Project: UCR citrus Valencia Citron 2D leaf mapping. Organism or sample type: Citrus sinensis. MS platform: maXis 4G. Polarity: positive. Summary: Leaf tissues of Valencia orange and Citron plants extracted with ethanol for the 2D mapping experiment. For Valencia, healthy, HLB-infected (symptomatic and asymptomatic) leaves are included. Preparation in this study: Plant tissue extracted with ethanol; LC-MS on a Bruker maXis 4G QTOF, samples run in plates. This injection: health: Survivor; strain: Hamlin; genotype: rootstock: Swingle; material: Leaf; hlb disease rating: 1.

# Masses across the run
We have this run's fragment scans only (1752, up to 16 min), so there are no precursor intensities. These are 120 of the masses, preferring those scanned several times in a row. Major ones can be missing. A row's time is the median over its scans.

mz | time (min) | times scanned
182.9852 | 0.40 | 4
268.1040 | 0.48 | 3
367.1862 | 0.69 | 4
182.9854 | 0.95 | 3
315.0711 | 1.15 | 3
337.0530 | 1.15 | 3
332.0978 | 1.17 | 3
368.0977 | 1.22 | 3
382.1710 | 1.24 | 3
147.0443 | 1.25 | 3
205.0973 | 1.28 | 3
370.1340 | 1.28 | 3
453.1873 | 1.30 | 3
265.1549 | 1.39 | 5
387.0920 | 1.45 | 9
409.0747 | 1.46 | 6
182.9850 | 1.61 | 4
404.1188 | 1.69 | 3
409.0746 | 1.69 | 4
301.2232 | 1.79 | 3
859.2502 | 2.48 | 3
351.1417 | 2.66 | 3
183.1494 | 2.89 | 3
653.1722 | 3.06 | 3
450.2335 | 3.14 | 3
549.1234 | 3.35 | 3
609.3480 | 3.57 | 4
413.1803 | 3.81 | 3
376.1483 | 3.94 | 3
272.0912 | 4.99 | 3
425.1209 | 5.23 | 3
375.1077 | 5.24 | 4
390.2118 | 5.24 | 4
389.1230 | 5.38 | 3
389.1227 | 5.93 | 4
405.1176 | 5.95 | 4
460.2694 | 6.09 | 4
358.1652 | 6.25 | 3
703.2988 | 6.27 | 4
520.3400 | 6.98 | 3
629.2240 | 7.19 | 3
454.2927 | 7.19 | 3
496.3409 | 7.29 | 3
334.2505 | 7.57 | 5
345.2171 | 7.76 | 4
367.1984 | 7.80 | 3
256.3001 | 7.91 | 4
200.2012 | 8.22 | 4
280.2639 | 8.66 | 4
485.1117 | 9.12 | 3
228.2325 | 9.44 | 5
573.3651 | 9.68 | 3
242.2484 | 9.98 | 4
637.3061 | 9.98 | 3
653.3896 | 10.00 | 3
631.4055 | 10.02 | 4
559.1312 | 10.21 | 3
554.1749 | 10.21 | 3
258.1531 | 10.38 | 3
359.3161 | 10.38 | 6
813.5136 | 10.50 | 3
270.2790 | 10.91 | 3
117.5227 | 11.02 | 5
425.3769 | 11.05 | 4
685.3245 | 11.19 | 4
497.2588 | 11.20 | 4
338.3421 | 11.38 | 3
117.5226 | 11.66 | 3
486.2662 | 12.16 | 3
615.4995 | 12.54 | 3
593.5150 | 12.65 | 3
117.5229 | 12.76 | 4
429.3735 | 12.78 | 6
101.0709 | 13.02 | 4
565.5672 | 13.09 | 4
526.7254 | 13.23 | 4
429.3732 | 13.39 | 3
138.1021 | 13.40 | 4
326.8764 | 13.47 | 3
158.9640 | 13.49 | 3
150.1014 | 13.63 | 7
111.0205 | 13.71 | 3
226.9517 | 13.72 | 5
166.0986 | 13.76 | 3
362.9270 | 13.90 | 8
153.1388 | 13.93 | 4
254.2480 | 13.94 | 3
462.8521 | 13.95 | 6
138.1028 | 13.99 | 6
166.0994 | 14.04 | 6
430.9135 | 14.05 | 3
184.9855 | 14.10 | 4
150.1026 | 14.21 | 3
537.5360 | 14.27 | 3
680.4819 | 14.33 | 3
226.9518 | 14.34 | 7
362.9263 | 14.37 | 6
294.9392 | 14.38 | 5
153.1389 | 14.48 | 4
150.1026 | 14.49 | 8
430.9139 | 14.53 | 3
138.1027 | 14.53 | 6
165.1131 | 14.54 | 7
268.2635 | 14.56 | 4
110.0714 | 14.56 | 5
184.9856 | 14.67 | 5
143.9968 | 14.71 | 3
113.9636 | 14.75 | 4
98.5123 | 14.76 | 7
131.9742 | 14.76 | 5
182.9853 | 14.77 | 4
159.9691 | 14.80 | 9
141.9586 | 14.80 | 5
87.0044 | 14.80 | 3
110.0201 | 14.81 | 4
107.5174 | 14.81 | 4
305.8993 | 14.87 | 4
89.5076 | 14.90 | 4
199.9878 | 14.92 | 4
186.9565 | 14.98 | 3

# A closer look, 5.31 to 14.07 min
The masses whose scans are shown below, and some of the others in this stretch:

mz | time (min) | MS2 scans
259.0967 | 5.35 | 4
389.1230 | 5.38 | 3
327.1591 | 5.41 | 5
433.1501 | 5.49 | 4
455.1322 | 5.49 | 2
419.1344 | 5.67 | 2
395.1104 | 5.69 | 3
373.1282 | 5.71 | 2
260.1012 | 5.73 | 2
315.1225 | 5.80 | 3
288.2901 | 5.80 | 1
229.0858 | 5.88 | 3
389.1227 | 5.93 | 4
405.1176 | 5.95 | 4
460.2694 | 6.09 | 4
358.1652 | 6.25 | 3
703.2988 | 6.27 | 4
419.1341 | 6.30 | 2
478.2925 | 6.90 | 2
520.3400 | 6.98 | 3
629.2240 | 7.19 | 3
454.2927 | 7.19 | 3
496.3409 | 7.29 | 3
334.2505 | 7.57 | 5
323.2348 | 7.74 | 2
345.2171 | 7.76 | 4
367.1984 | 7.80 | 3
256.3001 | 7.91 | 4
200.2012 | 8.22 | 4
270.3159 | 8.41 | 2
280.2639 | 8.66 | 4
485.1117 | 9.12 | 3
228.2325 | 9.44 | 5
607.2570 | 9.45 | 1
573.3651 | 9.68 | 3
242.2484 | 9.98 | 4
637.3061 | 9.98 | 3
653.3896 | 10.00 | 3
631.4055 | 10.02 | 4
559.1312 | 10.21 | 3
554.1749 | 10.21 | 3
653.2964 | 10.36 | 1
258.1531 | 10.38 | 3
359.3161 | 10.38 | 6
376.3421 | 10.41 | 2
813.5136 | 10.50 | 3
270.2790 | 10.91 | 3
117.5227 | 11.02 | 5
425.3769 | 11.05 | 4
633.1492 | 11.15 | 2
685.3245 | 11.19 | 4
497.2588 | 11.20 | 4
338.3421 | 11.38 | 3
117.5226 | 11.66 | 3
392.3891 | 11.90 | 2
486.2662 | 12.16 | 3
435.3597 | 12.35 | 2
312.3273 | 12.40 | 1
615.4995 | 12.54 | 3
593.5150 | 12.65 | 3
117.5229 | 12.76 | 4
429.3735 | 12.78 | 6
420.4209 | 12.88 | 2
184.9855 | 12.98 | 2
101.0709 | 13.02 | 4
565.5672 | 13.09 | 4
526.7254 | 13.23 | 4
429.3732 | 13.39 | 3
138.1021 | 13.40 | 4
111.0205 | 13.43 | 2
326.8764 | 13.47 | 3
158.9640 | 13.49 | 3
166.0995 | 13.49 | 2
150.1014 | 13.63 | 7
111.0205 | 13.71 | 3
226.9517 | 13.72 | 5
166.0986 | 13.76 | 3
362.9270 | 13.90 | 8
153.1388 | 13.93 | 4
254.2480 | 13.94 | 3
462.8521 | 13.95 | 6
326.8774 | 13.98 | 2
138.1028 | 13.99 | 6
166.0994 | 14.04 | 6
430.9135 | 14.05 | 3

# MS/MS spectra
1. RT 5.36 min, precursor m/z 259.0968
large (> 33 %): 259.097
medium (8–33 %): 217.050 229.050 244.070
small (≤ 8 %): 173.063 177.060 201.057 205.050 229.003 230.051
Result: Ion formula C15H15O4+; adduct and structure open.

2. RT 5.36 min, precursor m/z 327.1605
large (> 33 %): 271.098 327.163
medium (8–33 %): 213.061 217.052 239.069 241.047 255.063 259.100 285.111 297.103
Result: Precursor loses C3H6 to 285.111, C4H8 to 271.098. No formula scored well. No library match.

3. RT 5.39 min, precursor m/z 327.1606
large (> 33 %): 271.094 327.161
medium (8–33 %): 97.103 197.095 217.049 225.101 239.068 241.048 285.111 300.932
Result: Likely formula C20H22O4 ([M+H]+, ion C20H23O4+). This scan alone may not settle the call.
Annotated peaks: 197.095 C14H13O+; 217.049 C12H9O4+; 239.068 C15H11O3+ (loss of C5H12O); 241.048 C14H9O4+ (loss of C6H14); 271.094 C16H15O4+ (loss of C4H8); 285.111 C17H17O4+ (loss of C3H6); 327.161 C20H23O4+ precursor
Candidates for C20H22O4 [M+H]+, with the chance of each: 29% Dentatin, C=CC(C)(C)c1c2c(c(OC)c3ccc(=O)oc13)C=CC(C)(C)O2; 5% C=CCc1cc(O)c(O)c(-c2cc(CC=C)cc(OC)c2OC)c1; 4% C=CCc1cc(OC)c(O)c(-c2cc(CC=C)c(O)c(OC)c2)c1; 62% other

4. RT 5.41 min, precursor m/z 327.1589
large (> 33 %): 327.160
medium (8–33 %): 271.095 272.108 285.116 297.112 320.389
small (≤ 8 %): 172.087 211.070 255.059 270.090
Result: Tentative composition C20H23O4+.

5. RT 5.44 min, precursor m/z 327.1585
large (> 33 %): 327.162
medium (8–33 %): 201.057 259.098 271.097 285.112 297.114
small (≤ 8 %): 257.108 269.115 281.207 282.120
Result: Tentative composition C20H23O4+.

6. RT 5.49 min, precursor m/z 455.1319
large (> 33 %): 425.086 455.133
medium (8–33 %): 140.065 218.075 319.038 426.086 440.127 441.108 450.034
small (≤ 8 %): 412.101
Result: Tentative composition C22H24NaO9+. This scan alone may not settle the call.

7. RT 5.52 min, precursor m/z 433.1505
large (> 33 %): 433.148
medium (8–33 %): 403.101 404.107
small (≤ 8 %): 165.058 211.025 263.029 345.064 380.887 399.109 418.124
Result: Likely formula C22H24O9 ([M+H]+, ion C22H25O9+). Likely class: Flavonoids.
Annotated peaks: 211.025 C9H7O6+; 399.109 C21H19O8+; 403.101 C20H19O9+ (loss of C2H6)

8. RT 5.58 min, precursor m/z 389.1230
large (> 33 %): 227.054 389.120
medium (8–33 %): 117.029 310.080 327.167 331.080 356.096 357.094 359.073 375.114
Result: Tentative composition C20H21O8+.

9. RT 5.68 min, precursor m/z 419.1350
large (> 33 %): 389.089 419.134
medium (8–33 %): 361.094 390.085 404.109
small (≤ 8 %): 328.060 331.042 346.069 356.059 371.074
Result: Tentatively 7-Hydroxy-3,3',4',5,6,8-hexamethoxyflavone, COc1ccc(-c2oc3c(OC)c(O)c(OC)c(OC)c3c(=O)c2OC)cc1OC or a related isomer (C21H22O9, [M+H]+). Likely class: Flavonoids.
Annotated peaks: 331.042 C16H11O8+ (loss of C5H12O); 361.094 C18H17O8+ (loss of C3H6O); 371.074 C19H15O8+; 389.089 C19H17O9+ (loss of C2H6); 419.134 C21H23O9+ precursor

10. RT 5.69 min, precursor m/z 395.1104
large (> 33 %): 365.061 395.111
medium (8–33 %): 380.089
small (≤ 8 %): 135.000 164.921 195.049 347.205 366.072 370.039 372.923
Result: Likely formula C20H20O7 ([M+Na]+, ion C20H20NaO7+). This scan alone may not settle the call.
Annotated peaks: 195.049 C6H11O7+; 365.061 C18H14NaO7+ (loss of C2H6); 395.111 C20H20NaO7+ precursor

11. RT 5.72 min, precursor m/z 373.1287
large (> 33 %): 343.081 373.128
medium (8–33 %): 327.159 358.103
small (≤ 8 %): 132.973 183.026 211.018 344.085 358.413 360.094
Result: Appears at about the same time as scan 10, and together they fit one molecule, C20H20O7, as [M+Na]+ there and [M+H]+ here. The ion is then C20H21O7+.
Annotated peaks: 343.081 C18H15O7+ (loss of C2H6); 373.128 C20H21O7+ precursor
Candidates for C20H20O7 [M+H]+, with the chance of each: 25% Tangeritin, COc1ccc(-c2cc(=O)c3c(OC)c(OC)c(OC)c(OC)c3o2)cc1; 75% other

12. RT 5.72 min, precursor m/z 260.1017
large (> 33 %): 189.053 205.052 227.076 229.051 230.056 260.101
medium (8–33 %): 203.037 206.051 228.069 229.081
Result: No formula scored well. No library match.

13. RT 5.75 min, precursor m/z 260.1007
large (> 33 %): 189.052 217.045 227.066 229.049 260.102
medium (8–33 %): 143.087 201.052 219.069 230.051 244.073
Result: Tentative composition C15H15O4+. The selected precursor is its M+1 isotope peak.

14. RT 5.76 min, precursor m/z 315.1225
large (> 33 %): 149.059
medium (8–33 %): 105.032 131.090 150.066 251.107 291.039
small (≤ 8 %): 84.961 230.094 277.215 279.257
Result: Tentative composition C18H19O5+. This scan alone may not settle the call.
Annotated peaks: 149.059 C9H9O2+; 251.107 C17H15O2+ (loss of CH2O2 + H2O)

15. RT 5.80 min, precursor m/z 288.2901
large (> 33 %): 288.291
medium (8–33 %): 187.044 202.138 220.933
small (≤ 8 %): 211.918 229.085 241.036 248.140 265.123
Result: Tentative composition C17H38NO2+.

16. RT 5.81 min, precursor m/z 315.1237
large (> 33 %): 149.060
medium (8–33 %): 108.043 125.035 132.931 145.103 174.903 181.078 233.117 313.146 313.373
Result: Likely formula C18H18O5 ([M+H]+, ion C18H19O5+). This scan alone may not settle the call.
Annotated peaks: 149.060 C9H9O2+; 233.117 C14H17O3+ (loss of C4H2O2)
Candidates for C18H18O5 [M+H]+, with the chance of each: 34% Diethylene glycol dibenzoate, O=C(OCCOCCOC(=O)c1ccccc1)c1ccccc1; 66% other

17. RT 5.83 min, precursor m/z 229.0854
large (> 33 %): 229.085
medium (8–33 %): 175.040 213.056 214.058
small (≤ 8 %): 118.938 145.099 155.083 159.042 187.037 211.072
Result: Likely formula C14H12O3 ([M+H]+, ion C14H13O3+).

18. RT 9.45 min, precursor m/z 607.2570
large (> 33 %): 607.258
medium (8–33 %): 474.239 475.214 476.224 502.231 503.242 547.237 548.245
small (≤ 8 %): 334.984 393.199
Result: Precursor loses C2H4O2 to 547.237, C5H8O4 to 475.214. No formula scored well. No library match.

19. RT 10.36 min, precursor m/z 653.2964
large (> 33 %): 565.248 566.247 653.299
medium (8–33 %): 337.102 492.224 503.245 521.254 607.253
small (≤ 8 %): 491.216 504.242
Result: Precursor loses C2H6O to 607.253, C5H8O4 to 521.254. Ranked ion formulas (unconfirmed): C29H50O14P+, score 0.15. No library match.

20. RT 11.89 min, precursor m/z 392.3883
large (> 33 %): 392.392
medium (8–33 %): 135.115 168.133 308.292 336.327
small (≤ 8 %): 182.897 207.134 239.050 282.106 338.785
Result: Precursor loses C4H8 to 336.327. No formula scored well. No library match.

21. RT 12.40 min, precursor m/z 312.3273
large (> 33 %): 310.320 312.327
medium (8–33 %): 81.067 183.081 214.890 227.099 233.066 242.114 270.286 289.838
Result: No formula scored well. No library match.

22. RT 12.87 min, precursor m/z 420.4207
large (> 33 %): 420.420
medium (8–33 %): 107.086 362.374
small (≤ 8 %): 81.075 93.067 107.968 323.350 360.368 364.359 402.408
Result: Precursor loses H2O to 402.408, C4H8 to 364.359. Ranked ion formulas (unconfirmed): C28H54NO+, score 0.83. If right, neutral C28H53NO, [M+H]+. Under C28H54NO+: fragments: 402.408 C28H52N+, 364.359 C24H46NO+, 362.374 C25H48N+, 107.086 C8H11+. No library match.

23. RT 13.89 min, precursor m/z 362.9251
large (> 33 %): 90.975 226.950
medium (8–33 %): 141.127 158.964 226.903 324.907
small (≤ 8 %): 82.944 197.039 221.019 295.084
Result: Reads as salt cluster ion.

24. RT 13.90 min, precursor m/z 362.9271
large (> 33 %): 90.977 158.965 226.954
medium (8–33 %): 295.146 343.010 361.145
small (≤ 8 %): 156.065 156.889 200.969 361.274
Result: Reads as salt cluster ion.

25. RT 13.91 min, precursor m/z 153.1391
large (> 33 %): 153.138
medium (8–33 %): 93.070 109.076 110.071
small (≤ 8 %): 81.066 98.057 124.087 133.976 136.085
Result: Tentative composition C9H17N2+.

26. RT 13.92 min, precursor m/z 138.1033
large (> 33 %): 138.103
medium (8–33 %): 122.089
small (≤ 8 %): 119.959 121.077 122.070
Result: Tentative composition C7H12N3+. This scan alone may not settle the call.

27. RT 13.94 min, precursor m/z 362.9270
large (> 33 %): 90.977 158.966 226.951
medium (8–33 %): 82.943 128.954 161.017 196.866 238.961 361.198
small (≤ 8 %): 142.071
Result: Reads as salt cluster ion.

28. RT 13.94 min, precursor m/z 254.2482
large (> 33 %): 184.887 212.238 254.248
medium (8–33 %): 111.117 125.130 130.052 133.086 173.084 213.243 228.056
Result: Tentative composition C16H32NO+.

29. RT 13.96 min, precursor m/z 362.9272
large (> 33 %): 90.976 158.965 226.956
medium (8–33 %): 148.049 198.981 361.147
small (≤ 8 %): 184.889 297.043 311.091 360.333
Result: Reads as salt cluster ion.

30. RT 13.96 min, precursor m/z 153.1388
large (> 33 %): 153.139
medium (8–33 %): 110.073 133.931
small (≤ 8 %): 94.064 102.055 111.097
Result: Tentative composition C9H17N2+.

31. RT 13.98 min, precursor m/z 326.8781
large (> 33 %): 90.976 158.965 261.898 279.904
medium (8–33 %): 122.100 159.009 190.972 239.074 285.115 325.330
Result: Reads as salt cluster ion (C2H6O6Cl2Na4K+). This scan alone may not settle the call.

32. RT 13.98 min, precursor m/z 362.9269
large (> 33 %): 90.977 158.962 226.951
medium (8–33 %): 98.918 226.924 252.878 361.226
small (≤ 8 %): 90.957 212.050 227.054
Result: Reads as salt cluster ion.

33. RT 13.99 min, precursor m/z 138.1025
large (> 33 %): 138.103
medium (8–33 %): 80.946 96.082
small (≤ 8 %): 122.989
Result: Likely formula C7H11N3 ([M+H]+, ion C7H12N3+).

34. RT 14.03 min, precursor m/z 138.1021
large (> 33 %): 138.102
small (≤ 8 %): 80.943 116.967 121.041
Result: Tentative composition C7H12N3+.

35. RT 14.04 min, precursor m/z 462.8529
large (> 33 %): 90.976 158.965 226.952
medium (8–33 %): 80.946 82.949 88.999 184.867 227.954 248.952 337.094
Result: Reads as inorganic or metal-containing ion. This scan alone may not settle the call.

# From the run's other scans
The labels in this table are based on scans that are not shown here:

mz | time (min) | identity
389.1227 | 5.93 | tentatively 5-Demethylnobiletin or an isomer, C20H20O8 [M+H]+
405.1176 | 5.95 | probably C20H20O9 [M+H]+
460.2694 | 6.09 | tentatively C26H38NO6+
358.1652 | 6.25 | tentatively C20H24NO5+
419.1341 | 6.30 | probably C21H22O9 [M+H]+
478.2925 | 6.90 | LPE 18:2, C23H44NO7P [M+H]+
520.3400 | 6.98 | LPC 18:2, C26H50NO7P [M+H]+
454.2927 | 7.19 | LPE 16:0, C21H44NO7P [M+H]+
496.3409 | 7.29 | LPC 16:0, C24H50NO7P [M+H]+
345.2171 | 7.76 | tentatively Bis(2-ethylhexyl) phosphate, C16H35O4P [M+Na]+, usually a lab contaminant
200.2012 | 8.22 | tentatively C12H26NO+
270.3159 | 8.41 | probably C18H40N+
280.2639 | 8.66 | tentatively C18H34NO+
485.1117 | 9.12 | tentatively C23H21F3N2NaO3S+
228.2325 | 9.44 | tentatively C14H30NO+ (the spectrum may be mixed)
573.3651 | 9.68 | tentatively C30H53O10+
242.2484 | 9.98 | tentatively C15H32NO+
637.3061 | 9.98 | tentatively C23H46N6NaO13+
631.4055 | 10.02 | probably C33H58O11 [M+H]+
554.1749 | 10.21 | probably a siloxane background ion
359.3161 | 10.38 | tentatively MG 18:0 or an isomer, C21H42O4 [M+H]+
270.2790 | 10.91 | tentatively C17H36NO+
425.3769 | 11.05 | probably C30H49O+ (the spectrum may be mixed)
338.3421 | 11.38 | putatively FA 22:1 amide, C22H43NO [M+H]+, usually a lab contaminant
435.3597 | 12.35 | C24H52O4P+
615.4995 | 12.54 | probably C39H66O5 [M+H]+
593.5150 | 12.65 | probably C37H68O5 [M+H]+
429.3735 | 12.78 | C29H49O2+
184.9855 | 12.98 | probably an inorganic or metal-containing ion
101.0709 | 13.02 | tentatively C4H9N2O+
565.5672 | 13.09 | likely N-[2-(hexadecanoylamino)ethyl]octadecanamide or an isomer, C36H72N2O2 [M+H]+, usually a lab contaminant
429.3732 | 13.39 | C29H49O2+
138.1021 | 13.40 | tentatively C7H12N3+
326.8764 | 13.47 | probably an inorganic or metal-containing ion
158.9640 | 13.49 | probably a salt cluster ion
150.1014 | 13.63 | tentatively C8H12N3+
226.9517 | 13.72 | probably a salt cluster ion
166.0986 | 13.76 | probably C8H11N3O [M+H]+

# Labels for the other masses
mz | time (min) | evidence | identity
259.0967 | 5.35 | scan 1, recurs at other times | probably C15H15O4+ (perhaps background, or a peak's tail)
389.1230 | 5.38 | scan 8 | tentatively C20H21O8+
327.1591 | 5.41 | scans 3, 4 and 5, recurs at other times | probably C20H22O4 [M+H]+ (perhaps background, or a peak's tail)
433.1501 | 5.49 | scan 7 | probably C22H24O9 [M+H]+
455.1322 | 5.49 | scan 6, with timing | probably [M+Na]+ of the molecule that gives 433.1501 (C22H24O9)
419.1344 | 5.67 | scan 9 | tentatively 7-Hydroxy-3,3',4',5,6,8-hexamethoxyflavone or an isomer, C21H22O9 [M+H]+
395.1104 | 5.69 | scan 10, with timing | probably [M+Na]+ of the molecule that gives 373.1282 (C20H20O7)
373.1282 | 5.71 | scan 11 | probably C20H20O7 [M+H]+
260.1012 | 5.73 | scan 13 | perhaps an isotope peak of C15H15O4+
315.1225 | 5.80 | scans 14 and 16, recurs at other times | probably C18H18O5 [M+H]+ (perhaps background, or a peak's tail)
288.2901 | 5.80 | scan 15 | tentatively C17H38NO2+
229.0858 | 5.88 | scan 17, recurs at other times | probably C14H12O3 [M+H]+ (perhaps background, or a peak's tail)
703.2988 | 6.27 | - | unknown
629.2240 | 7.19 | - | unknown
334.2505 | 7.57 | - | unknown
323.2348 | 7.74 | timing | probably [M+H]+ of the molecule that gives 345.2171 (tentatively Bis(2-ethylhexyl) phosphate), usually a lab contaminant
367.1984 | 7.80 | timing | probably [M+2Na-H]+ of the molecule that gives 345.2171 (tentatively Bis(2-ethylhexyl) phosphate), usually a lab contaminant
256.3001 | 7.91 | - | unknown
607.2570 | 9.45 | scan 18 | unknown
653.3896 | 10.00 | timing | probably [M+Na]+ of the molecule that gives 631.4055 (C33H58O11)
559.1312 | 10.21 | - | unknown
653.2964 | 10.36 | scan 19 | unknown
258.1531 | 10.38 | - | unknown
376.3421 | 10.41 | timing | probably [M+NH4]+ of the molecule that gives 359.3161 (tentatively MG 18:0 or an isomer)
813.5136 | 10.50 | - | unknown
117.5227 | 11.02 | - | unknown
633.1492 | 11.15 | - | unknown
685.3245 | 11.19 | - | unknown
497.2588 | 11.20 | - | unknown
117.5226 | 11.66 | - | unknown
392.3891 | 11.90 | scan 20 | unknown
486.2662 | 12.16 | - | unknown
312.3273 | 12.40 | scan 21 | unknown
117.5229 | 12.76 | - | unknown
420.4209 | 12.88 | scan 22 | unknown
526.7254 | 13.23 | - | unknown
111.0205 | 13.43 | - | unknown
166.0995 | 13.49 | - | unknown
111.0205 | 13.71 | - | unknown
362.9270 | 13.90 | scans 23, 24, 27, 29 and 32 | probably a salt cluster ion
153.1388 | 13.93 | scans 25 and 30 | tentatively C9H17N2+
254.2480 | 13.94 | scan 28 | tentatively C16H32NO+
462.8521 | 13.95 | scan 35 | probably an inorganic or metal-containing ion
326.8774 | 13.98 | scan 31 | probably a salt cluster ion
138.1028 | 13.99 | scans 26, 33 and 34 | probably C7H11N3 [M+H]+
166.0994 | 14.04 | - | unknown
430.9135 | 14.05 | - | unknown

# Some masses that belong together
- At 5.49 min, 2 masses probably come from one molecule, C22H24O9: 433.1501 [M+H]+ and 455.1322 [M+Na]+.
- At 5.71 min, 2 masses probably come from one molecule, C20H20O7: 373.1282 [M+H]+ and 395.1104 [M+Na]+.
- At 7.76 min, 3 masses probably come from one molecule, tentatively Bis(2-ethylhexyl) phosphate (C16H35O4P), usually a lab contaminant: 345.2171 [M+Na]+, 323.2348 [M+H]+ and 367.1984 [M+2Na-H]+.
- At 10.02 min, 2 masses probably come from one molecule, C33H58O11: 631.4055 [M+H]+ and 653.3896 [M+Na]+.
- At 10.38 min, 2 masses probably come from one molecule, tentatively MG 18:0 or an isomer (C21H42O4): 359.3161 [M+H]+ and 376.3421 [M+NH4]+.